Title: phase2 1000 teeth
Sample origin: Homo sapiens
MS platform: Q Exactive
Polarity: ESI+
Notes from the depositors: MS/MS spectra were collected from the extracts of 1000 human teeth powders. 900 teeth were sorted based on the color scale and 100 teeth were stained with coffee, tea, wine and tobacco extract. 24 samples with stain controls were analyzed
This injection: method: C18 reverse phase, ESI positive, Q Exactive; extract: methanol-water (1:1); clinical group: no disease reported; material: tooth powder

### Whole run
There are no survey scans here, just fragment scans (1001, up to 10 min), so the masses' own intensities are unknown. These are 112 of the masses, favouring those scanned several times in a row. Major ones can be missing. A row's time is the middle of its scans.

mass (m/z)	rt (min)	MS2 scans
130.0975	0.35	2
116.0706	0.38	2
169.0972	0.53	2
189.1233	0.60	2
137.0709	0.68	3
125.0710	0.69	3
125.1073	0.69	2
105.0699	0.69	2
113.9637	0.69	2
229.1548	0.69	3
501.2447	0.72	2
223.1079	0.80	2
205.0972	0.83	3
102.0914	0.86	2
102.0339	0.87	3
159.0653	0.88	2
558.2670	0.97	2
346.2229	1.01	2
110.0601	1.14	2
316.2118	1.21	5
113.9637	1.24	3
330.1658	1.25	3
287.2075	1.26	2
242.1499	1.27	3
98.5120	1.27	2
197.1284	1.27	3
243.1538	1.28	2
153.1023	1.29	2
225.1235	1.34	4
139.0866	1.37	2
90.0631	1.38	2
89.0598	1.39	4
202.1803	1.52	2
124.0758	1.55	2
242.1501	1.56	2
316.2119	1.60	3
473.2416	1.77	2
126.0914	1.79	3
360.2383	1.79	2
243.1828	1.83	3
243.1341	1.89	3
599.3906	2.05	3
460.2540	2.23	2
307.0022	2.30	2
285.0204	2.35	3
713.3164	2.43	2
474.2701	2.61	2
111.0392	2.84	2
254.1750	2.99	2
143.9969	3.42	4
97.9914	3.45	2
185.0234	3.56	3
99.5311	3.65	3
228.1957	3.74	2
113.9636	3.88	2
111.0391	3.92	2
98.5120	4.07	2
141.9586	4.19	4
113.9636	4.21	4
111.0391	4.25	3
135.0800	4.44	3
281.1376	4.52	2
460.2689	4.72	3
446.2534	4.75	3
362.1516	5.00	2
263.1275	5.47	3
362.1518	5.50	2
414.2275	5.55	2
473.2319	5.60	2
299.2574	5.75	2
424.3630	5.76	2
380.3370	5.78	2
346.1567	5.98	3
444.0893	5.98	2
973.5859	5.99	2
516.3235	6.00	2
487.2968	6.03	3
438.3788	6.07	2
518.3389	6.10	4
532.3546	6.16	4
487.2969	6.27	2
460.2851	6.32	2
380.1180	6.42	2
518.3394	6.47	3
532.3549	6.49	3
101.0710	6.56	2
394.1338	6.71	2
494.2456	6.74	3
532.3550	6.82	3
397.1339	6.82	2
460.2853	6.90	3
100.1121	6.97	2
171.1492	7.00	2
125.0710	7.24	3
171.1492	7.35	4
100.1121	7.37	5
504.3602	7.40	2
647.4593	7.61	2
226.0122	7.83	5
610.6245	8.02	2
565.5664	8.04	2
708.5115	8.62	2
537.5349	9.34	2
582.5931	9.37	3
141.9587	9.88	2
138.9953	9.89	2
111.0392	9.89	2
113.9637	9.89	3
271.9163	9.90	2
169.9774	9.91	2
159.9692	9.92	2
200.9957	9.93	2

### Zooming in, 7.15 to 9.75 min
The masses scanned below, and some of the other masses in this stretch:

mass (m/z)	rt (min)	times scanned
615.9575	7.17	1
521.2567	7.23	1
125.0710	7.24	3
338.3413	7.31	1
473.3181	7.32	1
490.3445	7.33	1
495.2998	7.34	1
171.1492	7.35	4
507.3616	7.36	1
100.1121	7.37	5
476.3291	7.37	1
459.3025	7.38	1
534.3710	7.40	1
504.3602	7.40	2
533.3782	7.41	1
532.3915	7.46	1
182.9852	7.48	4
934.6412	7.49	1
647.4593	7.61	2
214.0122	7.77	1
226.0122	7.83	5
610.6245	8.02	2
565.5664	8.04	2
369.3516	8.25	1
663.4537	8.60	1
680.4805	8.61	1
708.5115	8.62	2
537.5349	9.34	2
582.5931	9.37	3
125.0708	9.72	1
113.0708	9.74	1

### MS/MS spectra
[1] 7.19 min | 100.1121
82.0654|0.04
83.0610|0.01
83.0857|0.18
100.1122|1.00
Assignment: Composition C6H14N+; not identified further.
Peak formulas, by exact mass:
100.1122: C6H14N+ (precursor)
83.0857: C6H11+ (NH3 lost)

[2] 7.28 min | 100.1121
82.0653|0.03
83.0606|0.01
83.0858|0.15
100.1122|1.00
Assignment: Composition C6H14N+; not identified further.
Peak formulas, by exact mass:
100.1122: C6H14N+ (precursor)
83.0858: C6H11+ (NH3 lost)

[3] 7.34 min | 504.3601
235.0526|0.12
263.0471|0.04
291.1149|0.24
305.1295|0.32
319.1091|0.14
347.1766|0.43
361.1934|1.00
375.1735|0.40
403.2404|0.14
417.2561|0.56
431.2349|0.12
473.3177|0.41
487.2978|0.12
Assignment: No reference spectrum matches. Ranked ion formulas (unconfirmed): C30H51NO3P+ 0.18. Mass differences fit CH5N to 473.3177.

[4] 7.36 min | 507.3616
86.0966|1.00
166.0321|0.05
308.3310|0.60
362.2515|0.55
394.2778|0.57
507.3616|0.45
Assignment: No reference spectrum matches. Ranked ion formulas (unconfirmed): C29H51N2O3S+ 0.51. If right, neutral C29H50N2O3S, [M+H]+. If C29H51N2O3S+: assigned ions: 394.2778 C23H40NO2S+, 362.2515 C22H36NOS+, 308.3310 C21H42N+, 166.0321 C8H8NOS+, 86.0966 C5H12N+.

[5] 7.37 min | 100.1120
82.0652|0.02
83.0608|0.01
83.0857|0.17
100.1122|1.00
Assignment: Composition C6H14N+; not identified further.
Peak formulas, by exact mass:
100.1122: C6H14N+ (precursor)
83.0857: C6H11+ (NH3 lost)

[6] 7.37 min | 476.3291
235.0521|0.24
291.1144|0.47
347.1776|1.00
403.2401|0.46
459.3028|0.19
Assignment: [M+NH4]+ of C28H43O3P; best candidate, uncertain: bis(2,4-ditert-butylphenyl) hydrogen phosphite, CC(C)(C)c1ccc(OP(O)Oc2ccc(C(C)(C)C)cc2C(C)(C)C)c(C(C)(C)C)c1. Likely class: Benzene and substituted derivatives.
Peak formulas, by exact mass:
459.3028: C28H44O3P+ (NH3 lost)
403.2401: C24H36O3P+ (C4H11N lost)
347.1776: C20H28O3P+
291.1144: C16H20O3P+
235.0521: C12H12O3P+
Candidates for C28H43O3P [M+NH4]+, with the chance of each:
bis(2,4-ditert-butylphenyl) hydrogen phosphite, CC(C)(C)c1ccc(OP(O)Oc2ccc(C(C)(C)C)cc2C(C)(C)C)c(C(C)(C)C)c1: 57%
something else: 43%

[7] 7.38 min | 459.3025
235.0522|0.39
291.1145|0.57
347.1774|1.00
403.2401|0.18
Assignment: Elutes with scan 6, and together they fit one molecule, C28H43O3P, as [M+NH4]+ there and [M+H]+ here. The ion is then C28H44O3P+.
Peak formulas, by exact mass:
403.2401: C24H36O3P+ (C4H8 lost)
347.1774: C20H28O3P+
291.1145: C16H20O3P+
235.0522: C12H12O3P+
Candidates for C28H43O3P [M+H]+, with the chance of each:
bis(2,4-ditert-butylphenyl) hydrogen phosphite, CC(C)(C)c1ccc(OP(O)Oc2ccc(C(C)(C)C)cc2C(C)(C)C)c(C(C)(C)C)c1: 49%
bis(3,5-ditert-butylphenyl) hydrogen phosphite, CC(C)(C)c1cc(OP(O)Oc2cc(C(C)(C)C)cc(C(C)(C)C)c2)cc(C(C)(C)C)c1: 3%
bis(3,4-ditert-butylphenyl) hydrogen phosphite, CC(C)(C)c1ccc(OP(O)Oc2ccc(C(C)(C)C)c(C(C)(C)C)c2)cc1C(C)(C)C: 3%
something else: 45%

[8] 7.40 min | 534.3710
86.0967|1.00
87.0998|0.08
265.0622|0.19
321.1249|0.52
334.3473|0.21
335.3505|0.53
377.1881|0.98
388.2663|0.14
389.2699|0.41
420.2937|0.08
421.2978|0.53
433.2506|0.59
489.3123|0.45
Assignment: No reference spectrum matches. Ranked ion formulas (unconfirmed): C31H53NO4P+ 0.19. Mass differences fit C2H7N to 489.3123. Fragments with one fitting formula: 86.0967 C5H12N+. Possible markers: 86.0967 (leucine or isoleucine immonium).

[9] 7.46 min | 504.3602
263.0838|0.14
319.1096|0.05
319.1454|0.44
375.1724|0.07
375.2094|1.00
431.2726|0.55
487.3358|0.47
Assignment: Composition C30H51NO3P+; not identified further. This ion alone may not settle the call.
Peak formulas, by exact mass:
487.3358: C30H48O3P+ (NH3 lost)
431.2726: C26H40O3P+ (C4H11N lost)
375.2094: C22H32O3P+
319.1454: C18H24O3P+
263.0838: C14H16O3P+

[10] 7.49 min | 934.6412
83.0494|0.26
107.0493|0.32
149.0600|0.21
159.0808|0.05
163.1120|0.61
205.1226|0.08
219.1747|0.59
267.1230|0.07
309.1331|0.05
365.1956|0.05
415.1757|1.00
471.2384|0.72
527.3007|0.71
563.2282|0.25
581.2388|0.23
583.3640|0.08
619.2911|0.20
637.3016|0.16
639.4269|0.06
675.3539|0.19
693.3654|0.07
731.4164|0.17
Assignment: Likely CC(C)(C)c1cc(CCC(=O)OCC(CO)(COC(=O)CCc2cc(C(C)(C)C)c(O)c(C(C)(C)C)c2)COC(=O)CCc2cc(C(C)(C)C)c(O)c(C(C)(C)C)c2)cc(C(C)(C)C)c1O (C56H84O10, [M+NH4]+). Likely class: Benzene and substituted derivatives.
Peak formulas, by exact mass:
693.3654: C40H53O10+
639.4269: C39H59O7+
637.3016: C36H45O10+
583.3640: C35H51O7+
581.2388: C32H37O10+
527.3007: C31H43O7+
471.2384: C27H35O7+
415.1757: C23H27O7+
365.1956: C20H29O6+
309.1331: C16H21O6+
267.1230: C14H19O5+
219.1747: C15H23O+ from *Cc1cc(C(C)(C)C)c(O)c(C(C)(C)C)c1
205.1226: C13H17O2+
163.1120: C11H15O+
159.0808: C11H11O+
149.0600: C9H9O2+
107.0493: C7H7O+ hydroxybenzyl
83.0494: C5H7O+
Candidates for C56H84O10 [M+NH4]+, with the chance of each:
CC(C)(C)c1cc(CCC(=O)OCC(CO)(COC(=O)CCc2cc(C(C)(C)C)c(O)c(C(C)(C)C)c2)COC(=O)CCc2cc(C(C)(C)C)c(O)c(C(C)(C)C)c2)cc(C(C)(C)C)c1O: 75%
something else: 25%

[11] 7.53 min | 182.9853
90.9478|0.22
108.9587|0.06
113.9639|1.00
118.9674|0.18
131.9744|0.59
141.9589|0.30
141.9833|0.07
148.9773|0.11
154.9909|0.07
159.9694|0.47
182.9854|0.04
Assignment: Reads as inorganic or metal-containing ion.

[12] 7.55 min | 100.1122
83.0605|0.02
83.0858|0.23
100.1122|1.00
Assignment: Composition C6H14N+; not identified further.
Peak formulas, by exact mass:
100.1122: C6H14N+ (precursor)
83.0858: C6H11+ (NH3 lost)

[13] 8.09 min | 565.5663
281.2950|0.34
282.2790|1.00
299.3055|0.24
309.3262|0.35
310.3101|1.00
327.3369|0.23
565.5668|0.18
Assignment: Composition C36H73N2O2+; not identified further. Likely class: Fatty Acyls.
Peak formulas, by exact mass:
565.5668: C36H73N2O2+ (precursor)
327.3369: C20H43N2O+
310.3101: C20H40NO+
309.3262: C20H41N2+
299.3055: C18H39N2O+
282.2790: C18H36NO+
281.2950: C18H37N2+

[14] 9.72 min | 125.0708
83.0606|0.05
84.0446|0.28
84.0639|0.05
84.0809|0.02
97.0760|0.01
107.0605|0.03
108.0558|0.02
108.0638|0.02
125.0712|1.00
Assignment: Composition C6H9N2O+; not identified further.
Peak formulas, by exact mass:
125.0712: C6H9N2O+ (precursor)
107.0605: C6H7N2+ (H2O lost)
97.0760: C5H9N2+ (CO lost)
84.0446: C4H6NO+ (C2H3N lost)
83.0606: C4H7N2+ (C2H2O lost)

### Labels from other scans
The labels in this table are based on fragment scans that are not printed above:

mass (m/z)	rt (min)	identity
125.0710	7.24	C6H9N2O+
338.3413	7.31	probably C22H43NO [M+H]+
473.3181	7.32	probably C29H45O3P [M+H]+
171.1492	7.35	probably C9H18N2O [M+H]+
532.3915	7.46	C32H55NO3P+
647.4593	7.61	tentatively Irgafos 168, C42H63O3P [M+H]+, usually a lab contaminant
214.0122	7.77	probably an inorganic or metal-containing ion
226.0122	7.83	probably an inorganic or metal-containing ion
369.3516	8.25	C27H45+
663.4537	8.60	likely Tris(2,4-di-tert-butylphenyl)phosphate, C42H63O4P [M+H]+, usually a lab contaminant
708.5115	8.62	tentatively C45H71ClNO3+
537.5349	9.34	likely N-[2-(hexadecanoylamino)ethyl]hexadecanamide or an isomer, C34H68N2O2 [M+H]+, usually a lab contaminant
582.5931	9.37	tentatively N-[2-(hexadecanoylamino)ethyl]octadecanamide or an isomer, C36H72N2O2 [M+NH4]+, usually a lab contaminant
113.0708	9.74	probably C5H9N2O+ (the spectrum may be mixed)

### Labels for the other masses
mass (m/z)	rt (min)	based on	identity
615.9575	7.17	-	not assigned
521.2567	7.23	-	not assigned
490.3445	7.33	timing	probably [M+NH4]+ of the molecule that gives 473.3181 (C29H45O3P)
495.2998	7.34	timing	probably [M+Na]+ of the molecule that gives 473.3181 (C29H45O3P)
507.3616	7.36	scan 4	not assigned
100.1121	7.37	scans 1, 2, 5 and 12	C6H14N+
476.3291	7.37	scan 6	tentatively bis(2,4-ditert-butylphenyl) hydrogen phosphite, C28H43O3P [M+NH4]+, usually a lab contaminant
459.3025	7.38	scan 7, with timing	probably [M+H]+ of the molecule that gives 476.3291 (C28H43O3P), usually a lab contaminant
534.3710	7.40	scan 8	not assigned
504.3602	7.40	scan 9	probably C30H51NO3P+
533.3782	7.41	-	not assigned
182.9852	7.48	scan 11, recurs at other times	probably an inorganic or metal-containing ion (perhaps background, or a peak's tail)
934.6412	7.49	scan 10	likely CC(C)(C)c1cc(CCC(=O)OCC(CO)(COC(=O)CCc2cc(C(C)(C)C)c(O)c(C(C)(C)C)c2)COC(=O)CCc2cc(C(C)(C)C)c(O)c(C(C)(C)C)c2)cc(C(C)(C)C)c1O, C56H84O10 [M+NH4]+, usually a lab contaminant
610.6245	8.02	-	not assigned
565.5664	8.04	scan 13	C36H73N2O2+
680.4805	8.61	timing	probably [M+NH4]+ of the molecule that gives 663.4537 (likely Tris(2,4-di-tert-butylphenyl)phosphate), usually a lab contaminant
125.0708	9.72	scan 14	C6H9N2O+

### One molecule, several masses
- At 7.32 min, 3 masses probably come from one molecule, C29H45O3P: 473.3181 [M+H]+, 495.2998 [M+Na]+ and 490.3445 [M+NH4]+.
- At 7.37 min, 2 masses probably come from one molecule, tentatively bis(2,4-ditert-butylphenyl) hydrogen phosphite (C28H43O3P), usually a lab contaminant: 476.3291 [M+NH4]+ and 459.3025 [M+H]+.
- At 8.60 min, 2 masses probably come from one molecule, likely Tris(2,4-di-tert-butylphenyl)phosphate (C42H63O4P), usually a lab contaminant: 663.4537 [M+H]+ and 680.4805 [M+NH4]+.